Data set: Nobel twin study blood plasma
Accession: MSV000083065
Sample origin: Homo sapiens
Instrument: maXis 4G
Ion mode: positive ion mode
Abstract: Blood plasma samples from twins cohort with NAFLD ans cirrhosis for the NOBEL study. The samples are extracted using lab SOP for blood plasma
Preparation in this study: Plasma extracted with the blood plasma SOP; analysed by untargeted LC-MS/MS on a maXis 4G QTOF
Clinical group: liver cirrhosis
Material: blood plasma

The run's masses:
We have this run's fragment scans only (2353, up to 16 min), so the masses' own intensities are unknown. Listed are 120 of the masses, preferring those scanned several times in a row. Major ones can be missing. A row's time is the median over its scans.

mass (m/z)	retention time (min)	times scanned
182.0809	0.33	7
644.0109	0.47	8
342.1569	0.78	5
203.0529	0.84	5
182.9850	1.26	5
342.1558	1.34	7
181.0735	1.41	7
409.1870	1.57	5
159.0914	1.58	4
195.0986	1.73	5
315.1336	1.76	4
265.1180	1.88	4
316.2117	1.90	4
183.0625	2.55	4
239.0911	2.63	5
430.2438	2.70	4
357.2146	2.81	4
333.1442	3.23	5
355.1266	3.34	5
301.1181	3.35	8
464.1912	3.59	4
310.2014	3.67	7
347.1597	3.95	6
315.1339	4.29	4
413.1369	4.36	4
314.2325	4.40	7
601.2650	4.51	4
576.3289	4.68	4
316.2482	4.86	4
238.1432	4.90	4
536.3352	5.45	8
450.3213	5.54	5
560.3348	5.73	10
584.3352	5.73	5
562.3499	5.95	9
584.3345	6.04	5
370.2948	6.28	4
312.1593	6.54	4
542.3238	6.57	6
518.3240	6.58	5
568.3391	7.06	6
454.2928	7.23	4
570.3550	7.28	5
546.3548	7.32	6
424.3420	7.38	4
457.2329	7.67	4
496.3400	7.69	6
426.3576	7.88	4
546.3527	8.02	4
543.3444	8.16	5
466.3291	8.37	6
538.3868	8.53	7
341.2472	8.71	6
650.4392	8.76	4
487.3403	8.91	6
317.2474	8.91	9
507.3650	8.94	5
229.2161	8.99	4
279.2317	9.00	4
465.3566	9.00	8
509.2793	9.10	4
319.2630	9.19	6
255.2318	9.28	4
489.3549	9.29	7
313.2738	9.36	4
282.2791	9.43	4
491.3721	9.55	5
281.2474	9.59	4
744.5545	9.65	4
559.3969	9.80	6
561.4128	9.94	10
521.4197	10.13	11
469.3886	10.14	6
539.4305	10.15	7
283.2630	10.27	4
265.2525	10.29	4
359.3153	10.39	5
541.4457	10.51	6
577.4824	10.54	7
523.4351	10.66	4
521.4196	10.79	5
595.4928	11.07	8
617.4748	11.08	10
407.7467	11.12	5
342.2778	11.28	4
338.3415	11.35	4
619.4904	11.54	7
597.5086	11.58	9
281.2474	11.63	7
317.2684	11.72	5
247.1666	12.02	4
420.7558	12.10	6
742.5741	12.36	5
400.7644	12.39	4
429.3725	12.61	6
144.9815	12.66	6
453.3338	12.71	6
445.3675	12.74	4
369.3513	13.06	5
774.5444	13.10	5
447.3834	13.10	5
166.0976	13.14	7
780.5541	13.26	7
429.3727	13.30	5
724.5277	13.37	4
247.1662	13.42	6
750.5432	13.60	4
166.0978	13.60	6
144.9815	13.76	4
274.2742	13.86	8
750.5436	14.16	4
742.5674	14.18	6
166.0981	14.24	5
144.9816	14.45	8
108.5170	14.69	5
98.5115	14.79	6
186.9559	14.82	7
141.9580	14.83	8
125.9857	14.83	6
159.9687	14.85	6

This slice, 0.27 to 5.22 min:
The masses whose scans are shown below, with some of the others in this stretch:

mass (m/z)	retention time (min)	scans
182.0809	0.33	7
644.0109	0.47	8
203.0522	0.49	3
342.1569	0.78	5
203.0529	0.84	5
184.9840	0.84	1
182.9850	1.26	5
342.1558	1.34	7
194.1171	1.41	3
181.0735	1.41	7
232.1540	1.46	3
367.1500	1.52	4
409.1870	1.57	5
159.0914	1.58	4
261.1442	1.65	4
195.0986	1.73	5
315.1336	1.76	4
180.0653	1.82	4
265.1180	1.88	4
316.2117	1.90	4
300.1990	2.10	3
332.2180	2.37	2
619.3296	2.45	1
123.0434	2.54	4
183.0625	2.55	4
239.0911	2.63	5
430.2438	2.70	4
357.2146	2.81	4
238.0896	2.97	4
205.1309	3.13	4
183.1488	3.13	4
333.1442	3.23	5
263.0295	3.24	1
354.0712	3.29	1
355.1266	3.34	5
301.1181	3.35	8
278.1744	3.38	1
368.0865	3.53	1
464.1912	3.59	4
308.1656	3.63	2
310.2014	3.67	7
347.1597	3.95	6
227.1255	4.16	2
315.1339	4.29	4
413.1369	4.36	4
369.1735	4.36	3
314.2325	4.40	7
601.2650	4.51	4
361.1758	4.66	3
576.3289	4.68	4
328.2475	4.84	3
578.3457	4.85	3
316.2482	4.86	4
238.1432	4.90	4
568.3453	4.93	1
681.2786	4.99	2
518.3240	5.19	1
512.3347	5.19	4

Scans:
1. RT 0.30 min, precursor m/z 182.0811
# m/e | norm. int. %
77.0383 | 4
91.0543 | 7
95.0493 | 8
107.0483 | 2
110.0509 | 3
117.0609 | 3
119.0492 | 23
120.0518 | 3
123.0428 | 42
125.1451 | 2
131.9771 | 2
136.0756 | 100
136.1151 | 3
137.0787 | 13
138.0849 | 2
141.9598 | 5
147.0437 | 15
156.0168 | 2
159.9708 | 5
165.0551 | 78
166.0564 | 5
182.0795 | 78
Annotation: Level 2: Tyrosine | C9H11NO3 | [M+H]+ | NC(Cc1ccc(O)cc1)C(=O)O. Compound class: Organic acids and derivatives / Carboxylic acids and derivatives.
Peak assignments:
- 91.0543: C7H7+ (C2H5NO3 lost)
- 95.0493: C6H7O+ (C3H5NO2 lost)
- 107.0483: C7H7O+ (C2H5NO2 lost)
- 119.0492: C8H7O+ (CH5NO2 lost)
- 123.0428: C7H7O2+ (C2H5NO lost)
- 136.0756: C8H10NO+ (CH2O2 lost)
- 147.0437: C9H7O2+ (H2O + NH3 lost)
- 182.0795: C9H12NO3+ precursor

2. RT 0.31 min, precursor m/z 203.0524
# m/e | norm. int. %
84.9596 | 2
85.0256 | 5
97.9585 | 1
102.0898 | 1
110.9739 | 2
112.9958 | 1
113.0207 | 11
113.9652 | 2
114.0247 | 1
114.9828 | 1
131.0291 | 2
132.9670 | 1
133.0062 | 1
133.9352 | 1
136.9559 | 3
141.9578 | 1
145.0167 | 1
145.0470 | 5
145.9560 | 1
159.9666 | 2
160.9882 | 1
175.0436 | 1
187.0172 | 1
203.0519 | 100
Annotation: The ion is C6H12NaO6+. (p = 0.94).
Peak assignments:
- 85.0256: C2H6NaO2+ (C4H6O4 lost)
- 113.0207: C3H6NaO3+ (C3H6O3 lost)
- 145.0470: C4H10NaO4+ (C2H2O2 lost)
- 203.0519: C6H12NaO6+ precursor

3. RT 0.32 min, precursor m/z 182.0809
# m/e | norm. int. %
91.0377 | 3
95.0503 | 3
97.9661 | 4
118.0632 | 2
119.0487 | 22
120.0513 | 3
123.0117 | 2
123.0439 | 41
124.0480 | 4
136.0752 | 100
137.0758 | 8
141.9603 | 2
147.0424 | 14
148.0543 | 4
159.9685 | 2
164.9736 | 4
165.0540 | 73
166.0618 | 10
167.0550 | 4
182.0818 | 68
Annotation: Putatively Tyrosine (C9H11NO3, [M+H]+): OC(=O)C(N)Cc1ccc(O)cc1. (Organic acids and derivatives > Carboxylic acids and derivatives).
Peak assignments:
- 119.0487: C8H7O+ (CH5NO2 lost)
- 123.0439: C7H7O2+ (C2H5NO lost)
- 136.0752: C8H10NO+ (CH2O2 lost)
- 165.0540: C9H9O3+ (NH3 lost)
- 182.0818: C9H12NO3+ precursor

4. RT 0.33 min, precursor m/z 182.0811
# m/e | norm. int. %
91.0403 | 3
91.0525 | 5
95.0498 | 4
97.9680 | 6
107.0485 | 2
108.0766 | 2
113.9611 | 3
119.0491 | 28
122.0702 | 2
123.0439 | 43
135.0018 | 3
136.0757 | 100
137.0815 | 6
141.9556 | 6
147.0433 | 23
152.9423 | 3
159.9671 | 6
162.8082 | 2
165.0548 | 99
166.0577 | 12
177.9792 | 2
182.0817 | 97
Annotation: Putatively Tyrosine (C9H11NO3, [M+H]+): NC(Cc1ccc(O)cc1)C(=O)O. Belongs to Organic acids and derivatives > Carboxylic acids and derivatives.
Peak assignments:
- 95.0498: C6H7O+ (C3H5NO2 lost)
- 107.0485: C7H7O+ (C2H5NO2 lost)
- 119.0491: C8H7O+ (CH5NO2 lost)
- 123.0439: C7H7O2+ (C2H5NO lost)
- 136.0757: C8H10NO+ (CH2O2 lost)
- 147.0433: C9H7O2+ (H2O + NH3 lost)
- 165.0548: C9H9O3+ (NH3 lost)
- 182.0817: C9H12NO3+ precursor

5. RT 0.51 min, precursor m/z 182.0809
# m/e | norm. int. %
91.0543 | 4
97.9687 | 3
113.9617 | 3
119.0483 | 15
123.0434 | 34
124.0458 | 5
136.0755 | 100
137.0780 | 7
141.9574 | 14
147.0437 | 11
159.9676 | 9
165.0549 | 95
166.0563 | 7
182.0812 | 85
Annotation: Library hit: Tyrosine; C9H11NO3; [M+H]+; NC(Cc1ccc(O)cc1)C(=O)O. Class: Organic acids and derivatives / Carboxylic acids and derivatives.
Peak assignments:
- 91.0543: C7H7+ (C2H5NO3 lost)
- 119.0483: C8H7O+ (CH5NO2 lost)
- 123.0434: C7H7O2+ (C2H5NO lost)
- 136.0755: C8H10NO+ (CH2O2 lost)
- 147.0437: C9H7O2+ (H2O + NH3 lost)
- 165.0549: C9H9O3+ (NH3 lost)
- 182.0812: C9H12NO3+ precursor

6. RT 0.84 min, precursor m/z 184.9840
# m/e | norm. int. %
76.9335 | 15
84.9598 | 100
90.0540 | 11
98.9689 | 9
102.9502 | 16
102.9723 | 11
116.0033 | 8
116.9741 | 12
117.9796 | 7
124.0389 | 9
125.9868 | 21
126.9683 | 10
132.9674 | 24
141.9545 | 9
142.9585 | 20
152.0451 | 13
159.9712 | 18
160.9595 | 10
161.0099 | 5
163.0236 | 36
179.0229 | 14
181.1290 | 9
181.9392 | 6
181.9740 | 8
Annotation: Likely inorganic or metal-containing ion. (p = 0.65)

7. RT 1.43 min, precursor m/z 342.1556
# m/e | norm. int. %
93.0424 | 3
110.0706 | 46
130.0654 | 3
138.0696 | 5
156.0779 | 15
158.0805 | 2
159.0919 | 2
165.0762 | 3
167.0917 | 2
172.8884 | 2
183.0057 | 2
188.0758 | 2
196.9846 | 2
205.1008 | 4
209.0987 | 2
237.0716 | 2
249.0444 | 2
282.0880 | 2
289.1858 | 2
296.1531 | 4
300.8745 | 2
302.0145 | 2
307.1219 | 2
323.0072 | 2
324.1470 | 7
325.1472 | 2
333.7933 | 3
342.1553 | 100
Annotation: The ion is C17H20N5O3+. (p = 0.99). Likely class: Carboxylic acids and derivatives.
Peak assignments:
- 110.0706: C5H8N3+
- 130.0654: C9H8N+
- 159.0919: C10H11N2+ (C7H9N3O3 lost)
- 165.0762: C7H9N4O+ (C10H11NO2 lost)
- 167.0917: C7H11N4O+ (C10H9NO2 lost)
- 342.1553: C17H20N5O3+ precursor

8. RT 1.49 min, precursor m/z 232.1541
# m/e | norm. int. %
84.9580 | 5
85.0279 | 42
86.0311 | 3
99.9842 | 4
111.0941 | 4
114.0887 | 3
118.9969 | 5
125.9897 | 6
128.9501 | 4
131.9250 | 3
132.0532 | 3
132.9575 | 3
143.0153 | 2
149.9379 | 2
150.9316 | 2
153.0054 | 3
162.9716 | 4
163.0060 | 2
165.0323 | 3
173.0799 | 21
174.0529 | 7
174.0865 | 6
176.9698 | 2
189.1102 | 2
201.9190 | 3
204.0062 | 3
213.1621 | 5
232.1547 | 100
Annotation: The ion is C11H22NO4+. (p = 1.00).
Peak assignments:
- 85.0279: C4H5O2+ (C7H17NO2 lost)
- 173.0799: C8H13O4+ (C3H9N lost)
- 232.1547: C11H22NO4+ precursor

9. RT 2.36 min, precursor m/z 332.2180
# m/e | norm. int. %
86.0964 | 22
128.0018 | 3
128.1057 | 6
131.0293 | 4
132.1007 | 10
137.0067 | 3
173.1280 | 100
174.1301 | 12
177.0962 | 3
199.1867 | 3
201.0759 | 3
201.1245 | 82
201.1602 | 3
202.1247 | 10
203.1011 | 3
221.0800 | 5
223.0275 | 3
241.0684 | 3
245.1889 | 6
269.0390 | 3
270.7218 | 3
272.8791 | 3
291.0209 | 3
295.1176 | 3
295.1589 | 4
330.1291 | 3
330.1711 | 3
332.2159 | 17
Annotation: Likely formula C15H29N3O5 ([M+H]+, ion C15H30N3O5+). (p = 0.96). Likely class: Carboxylic acids and derivatives.
Peak assignments:
- 86.0964: C5H12N+
- 128.1057: C7H14NO+
- 132.1007: C6H14NO2+
- 173.1280: C8H17N2O2+ (C7H13NO3 lost)
- 201.1245: C12H15N3+•
- 332.2159: C15H30N3O5+ precursor
Chance of each structure for C15H29N3O5 [M+H]+:
- Ser-Leu-Leu, CC(C)CC(NC(=O)C(CC(C)C)NC(=O)C(N)CO)C(=O)O (0.23)
- Ser-Leu-Ile, CCC(C)C(NC(=O)C(CC(C)C)NC(=O)C(N)CO)C(=O)O (0.09)
- Ser-Ile-Leu, CCC(C)C(NC(=O)C(N)CO)C(=O)NC(CC(C)C)C(=O)O (0.07)
- Ser-Ile-Ile, CCC(C)C(NC(=O)C(NC(=O)C(N)CO)C(C)CC)C(=O)O (0.05)
- other (0.56)

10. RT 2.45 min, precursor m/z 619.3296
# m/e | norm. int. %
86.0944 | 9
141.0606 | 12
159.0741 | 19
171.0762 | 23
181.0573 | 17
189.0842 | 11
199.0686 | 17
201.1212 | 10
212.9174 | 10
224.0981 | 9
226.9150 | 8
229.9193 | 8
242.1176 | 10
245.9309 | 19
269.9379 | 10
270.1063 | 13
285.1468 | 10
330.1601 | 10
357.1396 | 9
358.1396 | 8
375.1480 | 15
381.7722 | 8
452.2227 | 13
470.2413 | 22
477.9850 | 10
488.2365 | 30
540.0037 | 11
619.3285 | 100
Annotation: Low-mass fragments fit 171.0762 C7H11N2O3+.

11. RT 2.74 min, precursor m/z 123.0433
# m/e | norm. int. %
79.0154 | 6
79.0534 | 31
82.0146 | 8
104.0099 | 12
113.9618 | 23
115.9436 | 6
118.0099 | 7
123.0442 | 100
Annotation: Neutral losses: CO2 to 79.0534. Low-mass fragments fit 79.0534 C6H7+.

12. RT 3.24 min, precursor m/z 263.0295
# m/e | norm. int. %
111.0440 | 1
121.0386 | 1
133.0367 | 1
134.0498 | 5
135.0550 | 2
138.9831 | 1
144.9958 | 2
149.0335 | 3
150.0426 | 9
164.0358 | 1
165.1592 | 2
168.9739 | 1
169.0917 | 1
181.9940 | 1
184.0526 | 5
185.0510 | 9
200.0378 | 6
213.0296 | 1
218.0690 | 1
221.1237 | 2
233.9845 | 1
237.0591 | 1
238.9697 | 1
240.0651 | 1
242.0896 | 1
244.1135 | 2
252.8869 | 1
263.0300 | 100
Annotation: Low-mass fragments fit 111.0440 C6H7O2+.

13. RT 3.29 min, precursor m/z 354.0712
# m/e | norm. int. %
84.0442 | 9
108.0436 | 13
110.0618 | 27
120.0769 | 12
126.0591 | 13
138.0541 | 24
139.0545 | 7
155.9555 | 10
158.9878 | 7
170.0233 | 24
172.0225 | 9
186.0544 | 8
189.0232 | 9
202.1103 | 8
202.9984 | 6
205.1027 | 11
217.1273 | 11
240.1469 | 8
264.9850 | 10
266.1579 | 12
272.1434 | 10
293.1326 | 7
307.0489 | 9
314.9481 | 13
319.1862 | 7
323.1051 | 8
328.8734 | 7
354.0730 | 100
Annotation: Low-mass fragments fit 138.0541 C7H8NO2+, 108.0436 C6H6NO+, 84.0442 C4H6NO+. Possible markers: 84.0442 (glutamate or glutamine fragment).

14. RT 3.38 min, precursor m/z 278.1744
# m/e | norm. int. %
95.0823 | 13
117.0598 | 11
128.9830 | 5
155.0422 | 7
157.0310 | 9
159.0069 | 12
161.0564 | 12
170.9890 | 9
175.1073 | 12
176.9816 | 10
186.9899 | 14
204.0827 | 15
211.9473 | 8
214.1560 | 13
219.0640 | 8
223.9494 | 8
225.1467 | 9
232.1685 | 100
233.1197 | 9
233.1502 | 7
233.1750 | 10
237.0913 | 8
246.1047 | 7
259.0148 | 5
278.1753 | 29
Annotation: Ion formula probably C16H24NO3+. (p = 0.87).
Peak assignments:
- 225.1467: C13H21O3+ (C3H3N lost)
- 232.1685: C15H22NO+ (CH2O2 lost)
- 278.1753: C16H24NO3+ precursor

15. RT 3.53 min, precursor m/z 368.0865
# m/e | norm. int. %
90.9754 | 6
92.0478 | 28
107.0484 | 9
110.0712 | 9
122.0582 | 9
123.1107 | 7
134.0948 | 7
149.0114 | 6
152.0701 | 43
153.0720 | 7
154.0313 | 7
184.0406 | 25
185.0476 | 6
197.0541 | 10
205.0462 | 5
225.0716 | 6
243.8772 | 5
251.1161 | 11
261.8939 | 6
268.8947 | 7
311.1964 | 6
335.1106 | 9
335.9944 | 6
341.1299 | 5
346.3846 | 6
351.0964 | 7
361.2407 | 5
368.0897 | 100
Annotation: Low-mass fragments fit 152.0701 C8H10NO2+, 110.0712 C5H8N3+, 107.0484 C7H7O+. Possible markers: 110.0712 (histidine immonium).

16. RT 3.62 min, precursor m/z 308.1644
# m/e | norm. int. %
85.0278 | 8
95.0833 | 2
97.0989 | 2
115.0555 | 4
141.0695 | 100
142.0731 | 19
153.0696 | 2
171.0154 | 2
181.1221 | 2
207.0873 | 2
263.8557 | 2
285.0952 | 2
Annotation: The ion is C20H22NO2+. (p = 0.94). Likely class: Naphthalenes.
Peak assignments:
- 85.0278: C4H5O2+
- 141.0695: C11H9+ (C9H13NO2 lost)

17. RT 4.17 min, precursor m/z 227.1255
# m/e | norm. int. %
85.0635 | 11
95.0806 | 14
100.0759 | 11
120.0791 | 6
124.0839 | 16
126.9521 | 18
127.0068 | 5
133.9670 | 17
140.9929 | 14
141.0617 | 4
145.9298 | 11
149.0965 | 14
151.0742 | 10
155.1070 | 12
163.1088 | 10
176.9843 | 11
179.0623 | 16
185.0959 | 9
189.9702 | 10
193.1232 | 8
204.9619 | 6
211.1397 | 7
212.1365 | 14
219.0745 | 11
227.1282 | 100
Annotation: Neutral losses: CH2O2 + H2O to 163.1088.

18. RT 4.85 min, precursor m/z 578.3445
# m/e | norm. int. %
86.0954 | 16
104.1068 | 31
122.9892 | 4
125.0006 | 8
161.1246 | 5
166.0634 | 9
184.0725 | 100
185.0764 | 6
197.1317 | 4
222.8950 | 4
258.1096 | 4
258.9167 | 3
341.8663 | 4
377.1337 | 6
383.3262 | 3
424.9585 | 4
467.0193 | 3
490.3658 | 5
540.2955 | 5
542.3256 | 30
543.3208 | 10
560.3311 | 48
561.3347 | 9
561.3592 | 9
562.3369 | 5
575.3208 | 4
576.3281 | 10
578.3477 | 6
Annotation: Likely formula C28H52NO9P ([M+H]+, ion C28H53NO9P+). (p = 0.93). Likely class: Glycerophospholipids.
Peak assignments:
- 86.0954: C5H12N+
- 104.1068: C5H14NO+
- 184.0725: C5H15NO4P+
- 197.1317: C15H17+
- 377.1337: C16H26O8P+
- 560.3311: C28H51NO8P+ (H2O lost)
- 578.3477: C28H53NO9P+ precursor

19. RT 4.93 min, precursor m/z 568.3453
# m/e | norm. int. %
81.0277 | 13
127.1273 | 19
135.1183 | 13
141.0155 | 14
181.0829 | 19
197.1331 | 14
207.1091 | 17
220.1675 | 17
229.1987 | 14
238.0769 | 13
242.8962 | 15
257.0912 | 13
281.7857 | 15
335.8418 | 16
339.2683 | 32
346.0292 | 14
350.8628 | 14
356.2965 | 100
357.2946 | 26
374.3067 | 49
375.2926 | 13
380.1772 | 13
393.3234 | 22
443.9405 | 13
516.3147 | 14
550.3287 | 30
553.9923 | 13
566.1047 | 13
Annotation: Ion formula probably C30H50NO9+. This scan alone may not settle the call.

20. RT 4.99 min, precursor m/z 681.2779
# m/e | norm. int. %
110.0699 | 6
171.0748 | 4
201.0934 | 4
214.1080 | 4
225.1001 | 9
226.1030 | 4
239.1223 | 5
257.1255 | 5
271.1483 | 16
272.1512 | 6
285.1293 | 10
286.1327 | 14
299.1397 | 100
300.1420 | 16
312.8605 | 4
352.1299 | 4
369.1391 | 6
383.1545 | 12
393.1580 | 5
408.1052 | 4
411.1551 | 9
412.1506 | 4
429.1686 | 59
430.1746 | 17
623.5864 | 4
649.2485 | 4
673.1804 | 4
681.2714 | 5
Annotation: Formula candidates: C37H42N2NaO9+, score 0.13.

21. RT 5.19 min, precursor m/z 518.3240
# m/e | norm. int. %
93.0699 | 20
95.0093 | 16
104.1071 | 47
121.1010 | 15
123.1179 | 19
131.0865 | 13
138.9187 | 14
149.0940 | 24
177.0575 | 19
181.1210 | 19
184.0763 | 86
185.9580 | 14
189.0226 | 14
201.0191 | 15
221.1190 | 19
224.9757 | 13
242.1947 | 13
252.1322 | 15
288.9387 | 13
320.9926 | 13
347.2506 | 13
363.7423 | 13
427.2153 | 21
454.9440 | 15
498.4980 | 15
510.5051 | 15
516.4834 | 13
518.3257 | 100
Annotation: Low-mass fragments fit 121.1010 C9H13+, 104.1071 C5H14NO+, 93.0699 C7H9+. Possible markers: 104.1071 (choline).

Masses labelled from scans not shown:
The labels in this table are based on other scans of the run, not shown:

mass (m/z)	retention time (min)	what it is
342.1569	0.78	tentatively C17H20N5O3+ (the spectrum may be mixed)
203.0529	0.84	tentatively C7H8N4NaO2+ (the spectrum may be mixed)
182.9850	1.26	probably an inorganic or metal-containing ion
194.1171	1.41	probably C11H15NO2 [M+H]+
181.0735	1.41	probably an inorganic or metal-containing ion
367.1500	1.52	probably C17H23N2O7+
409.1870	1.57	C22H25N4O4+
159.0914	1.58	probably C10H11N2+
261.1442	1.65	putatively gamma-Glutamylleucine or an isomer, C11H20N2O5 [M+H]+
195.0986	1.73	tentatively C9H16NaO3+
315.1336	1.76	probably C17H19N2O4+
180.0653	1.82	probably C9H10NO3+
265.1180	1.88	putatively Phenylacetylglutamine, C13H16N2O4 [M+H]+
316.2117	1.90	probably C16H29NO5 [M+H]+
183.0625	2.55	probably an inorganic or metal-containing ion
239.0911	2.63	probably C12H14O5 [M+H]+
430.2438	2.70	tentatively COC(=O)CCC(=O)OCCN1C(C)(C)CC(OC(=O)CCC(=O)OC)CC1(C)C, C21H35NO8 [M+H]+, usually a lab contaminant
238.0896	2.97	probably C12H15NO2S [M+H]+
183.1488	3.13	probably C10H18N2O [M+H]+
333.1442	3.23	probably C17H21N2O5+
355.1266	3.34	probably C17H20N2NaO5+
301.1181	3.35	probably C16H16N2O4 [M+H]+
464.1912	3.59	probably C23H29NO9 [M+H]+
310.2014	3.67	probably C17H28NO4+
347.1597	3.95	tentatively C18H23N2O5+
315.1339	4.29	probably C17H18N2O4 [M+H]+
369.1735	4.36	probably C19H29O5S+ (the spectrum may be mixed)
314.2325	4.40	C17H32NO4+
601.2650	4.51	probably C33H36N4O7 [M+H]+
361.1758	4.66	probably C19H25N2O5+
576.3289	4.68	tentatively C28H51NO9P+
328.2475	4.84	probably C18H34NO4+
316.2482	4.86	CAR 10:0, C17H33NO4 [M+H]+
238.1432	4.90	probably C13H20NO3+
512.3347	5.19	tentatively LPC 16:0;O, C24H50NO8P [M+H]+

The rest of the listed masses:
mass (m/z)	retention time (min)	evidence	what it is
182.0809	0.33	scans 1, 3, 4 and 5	putatively Tyrosine, C9H11NO3 [M+H]+
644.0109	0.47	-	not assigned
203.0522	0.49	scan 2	C6H12NaO6+
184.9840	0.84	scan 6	probably an inorganic or metal-containing ion
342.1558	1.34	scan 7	C17H20N5O3+
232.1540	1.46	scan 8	C11H22NO4+
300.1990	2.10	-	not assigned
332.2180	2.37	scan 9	probably C15H29N3O5 [M+H]+
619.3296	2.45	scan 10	not assigned
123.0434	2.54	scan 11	not assigned
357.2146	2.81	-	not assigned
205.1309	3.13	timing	probably [M+Na]+ of the molecule that gives 183.1488 (C10H18N2O)
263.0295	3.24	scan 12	not assigned
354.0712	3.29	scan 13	not assigned
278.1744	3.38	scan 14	tentatively C16H24NO3+
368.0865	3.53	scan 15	not assigned
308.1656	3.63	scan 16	C20H22NO2+
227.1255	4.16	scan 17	not assigned
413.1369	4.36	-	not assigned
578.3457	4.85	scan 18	probably C28H52NO9P [M+H]+
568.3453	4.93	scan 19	tentatively C30H50NO9+
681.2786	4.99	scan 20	not assigned
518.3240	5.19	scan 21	not assigned

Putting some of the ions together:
- At 3.13 min, 2 masses probably come from one molecule, C10H18N2O: 183.1488 [M+H]+ and 205.1309 [M+Na]+.